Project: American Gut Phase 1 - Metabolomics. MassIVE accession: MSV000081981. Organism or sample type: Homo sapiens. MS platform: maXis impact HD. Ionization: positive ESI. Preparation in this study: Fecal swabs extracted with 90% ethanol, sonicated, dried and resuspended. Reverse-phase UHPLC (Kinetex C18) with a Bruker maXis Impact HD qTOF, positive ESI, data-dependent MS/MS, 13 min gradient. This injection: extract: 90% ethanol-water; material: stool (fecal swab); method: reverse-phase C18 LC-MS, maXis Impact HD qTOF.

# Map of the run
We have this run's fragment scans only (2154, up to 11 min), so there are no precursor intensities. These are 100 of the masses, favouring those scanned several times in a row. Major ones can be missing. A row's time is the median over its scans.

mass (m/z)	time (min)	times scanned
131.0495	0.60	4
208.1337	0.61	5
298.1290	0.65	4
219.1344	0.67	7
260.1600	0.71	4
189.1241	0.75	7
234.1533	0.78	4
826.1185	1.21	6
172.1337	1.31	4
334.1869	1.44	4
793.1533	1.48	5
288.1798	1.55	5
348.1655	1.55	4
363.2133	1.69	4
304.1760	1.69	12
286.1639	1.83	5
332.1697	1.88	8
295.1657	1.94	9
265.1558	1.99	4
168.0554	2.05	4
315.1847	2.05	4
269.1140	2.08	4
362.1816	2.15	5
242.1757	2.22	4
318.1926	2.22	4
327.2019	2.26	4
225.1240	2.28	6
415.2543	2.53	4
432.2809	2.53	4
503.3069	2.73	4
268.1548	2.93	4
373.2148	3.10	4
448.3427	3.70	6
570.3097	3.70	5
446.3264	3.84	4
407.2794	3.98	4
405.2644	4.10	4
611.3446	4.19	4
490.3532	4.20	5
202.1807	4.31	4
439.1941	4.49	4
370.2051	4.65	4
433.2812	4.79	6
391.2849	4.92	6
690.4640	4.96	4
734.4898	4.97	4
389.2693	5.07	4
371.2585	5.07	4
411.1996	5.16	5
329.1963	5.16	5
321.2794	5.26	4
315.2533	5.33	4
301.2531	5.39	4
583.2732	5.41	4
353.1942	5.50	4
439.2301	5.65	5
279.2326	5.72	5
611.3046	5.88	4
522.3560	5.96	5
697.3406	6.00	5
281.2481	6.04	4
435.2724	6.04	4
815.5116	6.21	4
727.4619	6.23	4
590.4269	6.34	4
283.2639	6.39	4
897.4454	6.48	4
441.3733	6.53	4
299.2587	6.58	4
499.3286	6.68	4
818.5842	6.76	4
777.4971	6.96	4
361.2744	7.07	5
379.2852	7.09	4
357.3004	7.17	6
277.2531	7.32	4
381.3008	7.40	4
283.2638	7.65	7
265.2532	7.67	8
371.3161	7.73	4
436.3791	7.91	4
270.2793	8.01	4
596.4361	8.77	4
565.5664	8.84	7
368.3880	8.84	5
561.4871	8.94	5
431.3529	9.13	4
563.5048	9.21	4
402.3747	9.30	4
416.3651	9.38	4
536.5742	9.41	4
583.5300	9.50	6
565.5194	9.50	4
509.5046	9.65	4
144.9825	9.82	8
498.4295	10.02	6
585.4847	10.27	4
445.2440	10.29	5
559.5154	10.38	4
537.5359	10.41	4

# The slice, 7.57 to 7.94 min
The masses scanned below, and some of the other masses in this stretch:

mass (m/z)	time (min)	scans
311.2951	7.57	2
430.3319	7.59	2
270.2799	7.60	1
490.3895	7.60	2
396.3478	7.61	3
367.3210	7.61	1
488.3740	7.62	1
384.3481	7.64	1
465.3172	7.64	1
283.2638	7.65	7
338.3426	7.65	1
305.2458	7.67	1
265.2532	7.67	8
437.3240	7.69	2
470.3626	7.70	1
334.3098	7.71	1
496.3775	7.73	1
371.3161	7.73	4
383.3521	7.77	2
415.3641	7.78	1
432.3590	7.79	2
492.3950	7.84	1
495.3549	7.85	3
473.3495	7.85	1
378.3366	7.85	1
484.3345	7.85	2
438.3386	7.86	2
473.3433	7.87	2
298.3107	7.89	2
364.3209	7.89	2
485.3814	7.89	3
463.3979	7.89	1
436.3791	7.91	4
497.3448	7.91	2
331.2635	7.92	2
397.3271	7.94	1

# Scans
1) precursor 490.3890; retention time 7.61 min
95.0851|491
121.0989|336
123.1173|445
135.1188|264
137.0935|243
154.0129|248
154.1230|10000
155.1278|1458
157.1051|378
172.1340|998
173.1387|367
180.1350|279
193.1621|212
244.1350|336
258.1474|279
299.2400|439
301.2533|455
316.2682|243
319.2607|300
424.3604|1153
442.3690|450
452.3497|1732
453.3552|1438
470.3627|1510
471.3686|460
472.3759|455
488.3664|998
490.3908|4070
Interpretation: Composition C30H52NO4+; not identified further. (p = 0.93).
Fragment ions: m/z 490.3908 C30H52NO4+ (precursor); m/z 442.3690 C29H48NO2+ loss of CH4O2; m/z 301.2533 C21H33O+; m/z 172.1340 C9H18NO2+; m/z 154.1230 C9H16NO+; m/z 123.1173 C9H15+; m/z 95.0851 C7H11+
Chance of each structure for C30H48O4 [M+NH4]+: Maslinic acid, CC1(C)CCC2(C(=O)O)CCC3(C)C(=CCC4C5(C)CC(O)C(O)C(C)(C)C5CCC43C)C2C1, p=7%; Echinocystic acid, CC1(C)CCC2(C(=O)O)C(O)CC3(C)C(=CCC4C5(C)CCC(O)C(C)(C)C5CCC43C)C2C1, p=4%; other, p=89%

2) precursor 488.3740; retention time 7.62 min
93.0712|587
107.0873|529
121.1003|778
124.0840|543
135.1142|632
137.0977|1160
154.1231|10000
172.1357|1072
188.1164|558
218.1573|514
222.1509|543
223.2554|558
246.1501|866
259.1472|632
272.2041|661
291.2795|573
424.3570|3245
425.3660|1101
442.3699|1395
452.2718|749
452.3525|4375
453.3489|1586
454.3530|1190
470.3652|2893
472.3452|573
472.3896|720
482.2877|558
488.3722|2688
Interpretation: Composition C30H50NO4+; not identified further. (p = 1.00).
Fragment ions: m/z 488.3722 C30H50NO4+ (precursor); m/z 470.3652 C30H48NO3+ loss of H2O; m/z 452.3525 C30H46NO2+ loss of 2 H2O; m/z 442.3699 C29H48NO2+ loss of CH2O2; m/z 425.3660 C29H47NO+•; m/z 424.3570 C29H46NO+ loss of CH2O2 + H2O; m/z 246.1501 C15H20NO2+; m/z 154.1231 C9H16NO+

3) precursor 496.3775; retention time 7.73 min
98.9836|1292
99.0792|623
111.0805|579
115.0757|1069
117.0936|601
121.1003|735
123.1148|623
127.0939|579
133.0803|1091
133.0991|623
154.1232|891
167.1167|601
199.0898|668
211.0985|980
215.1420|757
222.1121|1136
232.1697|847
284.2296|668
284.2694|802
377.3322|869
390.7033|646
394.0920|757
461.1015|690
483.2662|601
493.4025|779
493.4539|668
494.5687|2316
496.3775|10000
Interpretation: Low-mass fragments fit 154.1232 C9H16NO+, 115.0757 C6H11O2+, 111.0805 C7H11O+. Formula: undetermined. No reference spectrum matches.

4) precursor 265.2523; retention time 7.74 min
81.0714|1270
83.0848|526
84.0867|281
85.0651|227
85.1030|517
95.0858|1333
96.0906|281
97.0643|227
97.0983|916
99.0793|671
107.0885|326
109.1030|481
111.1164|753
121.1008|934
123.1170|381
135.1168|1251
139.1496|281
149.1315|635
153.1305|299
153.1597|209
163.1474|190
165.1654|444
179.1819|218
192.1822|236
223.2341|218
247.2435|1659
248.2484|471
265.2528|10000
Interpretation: Composition C18H33O+; not identified further. A better scan would help confirm this.

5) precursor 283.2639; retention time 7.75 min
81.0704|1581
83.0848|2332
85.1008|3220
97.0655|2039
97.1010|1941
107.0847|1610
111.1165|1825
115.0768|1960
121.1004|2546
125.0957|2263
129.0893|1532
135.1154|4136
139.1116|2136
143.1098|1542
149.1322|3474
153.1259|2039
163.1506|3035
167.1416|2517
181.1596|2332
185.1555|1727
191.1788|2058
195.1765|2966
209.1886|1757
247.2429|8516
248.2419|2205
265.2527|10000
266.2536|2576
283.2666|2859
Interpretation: Composition C18H35O2+; not identified further. A better scan would help confirm this. (p = 0.98).
Fragment ions: m/z 283.2666 C18H35O2+ (precursor); m/z 265.2527 C18H33O+ loss of H2O; m/z 247.2429 C18H31+ loss of 2 H2O; m/z 181.1596 C12H21O+; m/z 149.1322 C11H17+; m/z 139.1116 C9H15O+; m/z 125.0957 C8H13O+; m/z 121.1004 C9H13+; m/z 111.1165 C8H15+; m/z 97.1010 C7H13+; m/z 97.0655 C6H9O+; m/z 85.1008 C6H13+; m/z 83.0848 C6H11+; m/z 81.0704 C6H9+

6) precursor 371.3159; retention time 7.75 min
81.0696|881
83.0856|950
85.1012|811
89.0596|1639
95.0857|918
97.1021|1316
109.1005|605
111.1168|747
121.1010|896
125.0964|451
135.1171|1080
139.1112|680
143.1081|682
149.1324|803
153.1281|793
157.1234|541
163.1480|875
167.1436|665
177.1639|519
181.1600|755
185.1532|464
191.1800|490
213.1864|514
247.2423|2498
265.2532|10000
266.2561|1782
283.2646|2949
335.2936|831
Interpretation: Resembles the [M+H]+ spectrum of MG 18:1 (m/z 357.2999); the precursor differs by +CH2. (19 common, 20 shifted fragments) So [M+H]+ of C22H42O4. Reads as one more CH2 (methylated form or homolog). The scaffold is a hypothesis.
Fragment ions: m/z 283.2646 C18H35O2+ loss of C4H8O2; m/z 265.2532 C18H33O+; m/z 191.1800 C14H23+; m/z 185.1532 C11H21O2+; m/z 181.1600 C12H21O+; m/z 177.1639 C13H21+; m/z 167.1436 C11H19O+; m/z 163.1480 C12H19+; m/z 157.1234 C9H17O2+; m/z 153.1281 C10H17O+; m/z 149.1324 C11H17+; m/z 139.1112 C9H15O+; m/z 135.1171 C10H15+; m/z 125.0964 C8H13O+; m/z 121.1010 C9H13+; m/z 111.1168 C8H15+; m/z 109.1005 C8H13+; m/z 97.1021 C7H13+; m/z 95.0857 C7H11+; m/z 85.1012 C6H13+; m/z 83.0856 C6H11+; m/z 81.0696 C6H9+

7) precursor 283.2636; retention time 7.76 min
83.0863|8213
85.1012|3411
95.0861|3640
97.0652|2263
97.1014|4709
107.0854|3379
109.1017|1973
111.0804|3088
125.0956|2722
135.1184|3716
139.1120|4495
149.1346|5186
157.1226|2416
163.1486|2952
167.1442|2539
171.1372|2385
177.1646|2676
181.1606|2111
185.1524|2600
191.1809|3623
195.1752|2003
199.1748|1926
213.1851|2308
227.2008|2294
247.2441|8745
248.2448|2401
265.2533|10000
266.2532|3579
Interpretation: Composition C18H35O2+; not identified further. (p = 1.00).
Fragment ions: m/z 265.2533 C18H33O+ loss of H2O; m/z 227.2008 C14H27O2+ loss of C4H8; m/z 213.1851 C13H25O2+ loss of C5H10; m/z 195.1752 C13H23O+ loss of C5H12O; m/z 167.1442 C11H19O+; m/z 157.1226 C9H17O2+; m/z 139.1120 C9H15O+; m/z 125.0956 C8H13O+; m/z 111.0804 C7H11O+; m/z 109.1017 C8H13+; m/z 107.0854 C8H11+; m/z 97.1014 C7H13+; m/z 97.0652 C6H9O+; m/z 95.0861 C7H11+; m/z 85.1012 C6H13+; m/z 83.0863 C6H11+

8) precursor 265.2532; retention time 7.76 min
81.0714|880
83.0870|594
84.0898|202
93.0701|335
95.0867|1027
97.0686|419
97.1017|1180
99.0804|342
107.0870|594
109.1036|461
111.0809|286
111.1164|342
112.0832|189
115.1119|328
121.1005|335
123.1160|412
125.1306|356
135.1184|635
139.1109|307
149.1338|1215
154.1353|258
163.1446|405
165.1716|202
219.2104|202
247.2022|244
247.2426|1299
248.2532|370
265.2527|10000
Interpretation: Composition C18H33O+; not identified further. A better scan would help confirm this.

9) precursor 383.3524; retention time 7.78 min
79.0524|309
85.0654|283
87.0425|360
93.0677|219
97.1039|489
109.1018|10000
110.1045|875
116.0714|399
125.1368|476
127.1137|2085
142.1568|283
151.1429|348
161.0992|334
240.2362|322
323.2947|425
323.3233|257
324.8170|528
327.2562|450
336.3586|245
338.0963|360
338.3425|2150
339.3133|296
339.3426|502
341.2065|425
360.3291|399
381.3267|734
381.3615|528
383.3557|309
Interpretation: Composition C24H47O3+; not identified further. A better scan would help confirm this. (p = 0.95).
Fragment ions: m/z 383.3557 C24H47O3+ (precursor); m/z 323.2947 C21H39O2+ loss of C3H8O; m/z 109.1018 C8H13+

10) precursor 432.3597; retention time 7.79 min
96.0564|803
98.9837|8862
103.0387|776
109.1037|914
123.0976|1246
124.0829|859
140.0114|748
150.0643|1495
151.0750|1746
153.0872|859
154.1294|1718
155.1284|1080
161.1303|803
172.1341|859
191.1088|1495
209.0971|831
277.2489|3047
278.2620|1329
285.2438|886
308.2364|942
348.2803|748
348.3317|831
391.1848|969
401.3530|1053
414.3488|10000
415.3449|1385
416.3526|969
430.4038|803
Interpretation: Best ion formula, uncertain: C26H46N3O2+. A better scan would help confirm this. Much of the strong signal is not assigned to this ion.

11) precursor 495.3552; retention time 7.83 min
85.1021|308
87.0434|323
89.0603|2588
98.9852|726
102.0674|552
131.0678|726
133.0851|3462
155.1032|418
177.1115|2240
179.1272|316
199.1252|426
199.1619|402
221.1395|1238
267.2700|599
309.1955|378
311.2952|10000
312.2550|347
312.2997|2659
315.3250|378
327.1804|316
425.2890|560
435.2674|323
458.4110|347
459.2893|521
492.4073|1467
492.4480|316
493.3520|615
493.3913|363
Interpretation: Best ion formula, uncertain: C24H52N2O6P+. A better scan would help confirm this. (p = 0.78).
Fragment ions: m/z 311.2952 C20H39O2+; m/z 98.9852 H4O4P+

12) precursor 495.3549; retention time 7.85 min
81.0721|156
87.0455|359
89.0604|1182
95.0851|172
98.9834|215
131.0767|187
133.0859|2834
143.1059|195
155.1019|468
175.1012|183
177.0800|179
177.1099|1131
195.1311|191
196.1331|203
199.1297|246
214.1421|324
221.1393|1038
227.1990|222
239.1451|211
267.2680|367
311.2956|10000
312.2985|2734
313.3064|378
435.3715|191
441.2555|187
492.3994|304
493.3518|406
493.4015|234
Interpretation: Best ion formula, uncertain: C24H52N2O6P+. A better scan would help confirm this. (p = 0.79).
Fragment ions: m/z 311.2956 C20H39O2+

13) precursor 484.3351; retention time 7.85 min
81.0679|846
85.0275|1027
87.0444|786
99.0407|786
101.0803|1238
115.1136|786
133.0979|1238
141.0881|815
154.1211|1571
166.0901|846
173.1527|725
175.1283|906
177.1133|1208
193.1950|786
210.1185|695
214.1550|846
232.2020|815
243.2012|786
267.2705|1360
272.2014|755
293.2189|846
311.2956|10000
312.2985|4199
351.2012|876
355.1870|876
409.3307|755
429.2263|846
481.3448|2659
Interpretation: Low-mass fragments fit 133.0979 C5H13N2O2+, 87.0444 C4H7O2+. Formula: undetermined. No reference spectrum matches.

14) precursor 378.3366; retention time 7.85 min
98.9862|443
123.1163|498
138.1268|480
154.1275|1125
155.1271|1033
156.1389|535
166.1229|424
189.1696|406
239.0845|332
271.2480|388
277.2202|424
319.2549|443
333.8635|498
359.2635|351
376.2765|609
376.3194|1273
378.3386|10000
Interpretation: Best ion formula, uncertain: C24H44NO2+. A better scan would help confirm this.

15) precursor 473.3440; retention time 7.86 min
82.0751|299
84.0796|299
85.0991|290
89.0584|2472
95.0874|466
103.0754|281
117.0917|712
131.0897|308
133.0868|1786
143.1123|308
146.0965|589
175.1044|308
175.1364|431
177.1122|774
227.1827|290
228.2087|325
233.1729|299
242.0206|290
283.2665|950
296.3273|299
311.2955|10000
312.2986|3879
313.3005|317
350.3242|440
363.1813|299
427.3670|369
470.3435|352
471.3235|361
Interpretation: Low-mass fragments fit 146.0965 C10H12N+, 117.0917 C6H13O2+. Formula: undetermined. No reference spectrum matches.

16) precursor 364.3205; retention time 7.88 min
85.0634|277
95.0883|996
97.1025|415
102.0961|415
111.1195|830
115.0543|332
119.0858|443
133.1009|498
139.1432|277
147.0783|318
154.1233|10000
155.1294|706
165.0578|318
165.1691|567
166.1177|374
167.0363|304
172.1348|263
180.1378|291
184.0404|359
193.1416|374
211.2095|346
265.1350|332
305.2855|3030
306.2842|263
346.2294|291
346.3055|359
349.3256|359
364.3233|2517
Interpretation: Best ion formula, uncertain: C23H42NO2+. (p = 0.57).
Fragment ions: m/z 364.3233 C23H42NO2+ (precursor); m/z 305.2855 C21H37O+ loss of C2H5NO; m/z 154.1233 C9H16NO+; m/z 133.1009 C10H13+; m/z 119.0858 C9H11+

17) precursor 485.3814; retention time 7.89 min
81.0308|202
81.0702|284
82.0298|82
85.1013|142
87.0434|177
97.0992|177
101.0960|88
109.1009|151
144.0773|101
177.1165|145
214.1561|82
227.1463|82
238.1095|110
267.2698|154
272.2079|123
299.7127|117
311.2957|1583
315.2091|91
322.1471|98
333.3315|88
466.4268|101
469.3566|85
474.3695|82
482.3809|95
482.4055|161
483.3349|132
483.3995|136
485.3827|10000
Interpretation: C26H54NaO6+; most likely C26H54O6 as [M+Na]+. No structure assigned. Another ion of the same compound would help confirm this. (p = 0.76).
Fragment ions: m/z 485.3827 C26H54NaO6+ (precursor); m/z 311.2957 C20H39O2+; m/z 109.1009 C8H13+; m/z 101.0960 C6H13O+; m/z 87.0434 C4H7O2+; m/z 85.1013 C6H13+; m/z 81.0702 C6H9+; m/z 81.0308 C3H6NaO+

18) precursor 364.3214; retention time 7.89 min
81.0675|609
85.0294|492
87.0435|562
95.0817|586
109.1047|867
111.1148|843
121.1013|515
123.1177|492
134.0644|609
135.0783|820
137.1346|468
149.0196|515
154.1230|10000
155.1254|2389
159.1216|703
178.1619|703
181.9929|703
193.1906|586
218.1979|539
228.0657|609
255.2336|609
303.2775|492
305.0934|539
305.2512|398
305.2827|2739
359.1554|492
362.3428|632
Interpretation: Composition C23H42NO2+; not identified further. (p = 0.96).
Fragment ions: m/z 154.1230 C9H16NO+; m/z 123.1177 C9H15+; m/z 121.1013 C9H13+; m/z 87.0435 C4H7O2+; m/z 85.0294 C4H5O2+

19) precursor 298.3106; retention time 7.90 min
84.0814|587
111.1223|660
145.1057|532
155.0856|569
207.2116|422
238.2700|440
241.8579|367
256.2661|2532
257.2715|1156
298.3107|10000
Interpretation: C19H40NO+; most likely C19H39NO as [M+H]+. No structure assigned.

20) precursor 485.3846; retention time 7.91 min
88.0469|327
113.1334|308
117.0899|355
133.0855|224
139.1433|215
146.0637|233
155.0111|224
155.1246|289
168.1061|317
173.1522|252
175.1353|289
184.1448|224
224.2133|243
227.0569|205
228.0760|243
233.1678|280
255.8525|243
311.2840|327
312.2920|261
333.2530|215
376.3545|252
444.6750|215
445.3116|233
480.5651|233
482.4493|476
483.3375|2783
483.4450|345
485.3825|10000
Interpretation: Best ion formula, uncertain: C28H53O6+. A better scan would help confirm this.

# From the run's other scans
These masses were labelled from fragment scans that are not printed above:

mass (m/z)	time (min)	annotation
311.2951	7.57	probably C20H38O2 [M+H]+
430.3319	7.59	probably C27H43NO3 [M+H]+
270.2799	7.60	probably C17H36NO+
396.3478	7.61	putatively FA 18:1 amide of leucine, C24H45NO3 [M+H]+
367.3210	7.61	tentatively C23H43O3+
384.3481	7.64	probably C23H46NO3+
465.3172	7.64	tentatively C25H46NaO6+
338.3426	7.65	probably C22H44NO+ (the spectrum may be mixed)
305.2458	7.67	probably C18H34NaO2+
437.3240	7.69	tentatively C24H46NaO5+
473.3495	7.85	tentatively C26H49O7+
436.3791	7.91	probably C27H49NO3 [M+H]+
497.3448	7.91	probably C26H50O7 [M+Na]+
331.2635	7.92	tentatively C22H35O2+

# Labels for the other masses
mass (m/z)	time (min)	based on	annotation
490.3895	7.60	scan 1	C30H52NO4+
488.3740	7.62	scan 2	C30H50NO4+
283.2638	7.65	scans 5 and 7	probably C18H35O2+
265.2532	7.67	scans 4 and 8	probably C18H33O+
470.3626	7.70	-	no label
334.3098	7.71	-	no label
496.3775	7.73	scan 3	no label
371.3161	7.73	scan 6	probably C22H42O4 [M+H]+
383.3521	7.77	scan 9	probably C24H47O3+
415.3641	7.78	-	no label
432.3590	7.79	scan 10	tentatively C26H46N3O2+ (the spectrum may be mixed)
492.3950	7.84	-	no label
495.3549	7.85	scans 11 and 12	tentatively C24H52N2O6P+
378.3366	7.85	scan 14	tentatively C24H44NO2+
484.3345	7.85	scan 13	no label
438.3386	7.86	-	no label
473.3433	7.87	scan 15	no label
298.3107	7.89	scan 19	probably C19H39NO [M+H]+
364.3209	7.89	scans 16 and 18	tentatively C23H42NO2+
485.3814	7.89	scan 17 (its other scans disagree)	probably C26H54O6 [M+Na]+
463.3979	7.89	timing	probably [M+H]+ of the molecule that gives 485.3814 (C26H54O6)
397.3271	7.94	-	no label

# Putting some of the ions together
- At 7.89 min, 2 masses probably come from one molecule, C26H54O6: 485.3814 [M+Na]+ and 463.3979 [M+H]+.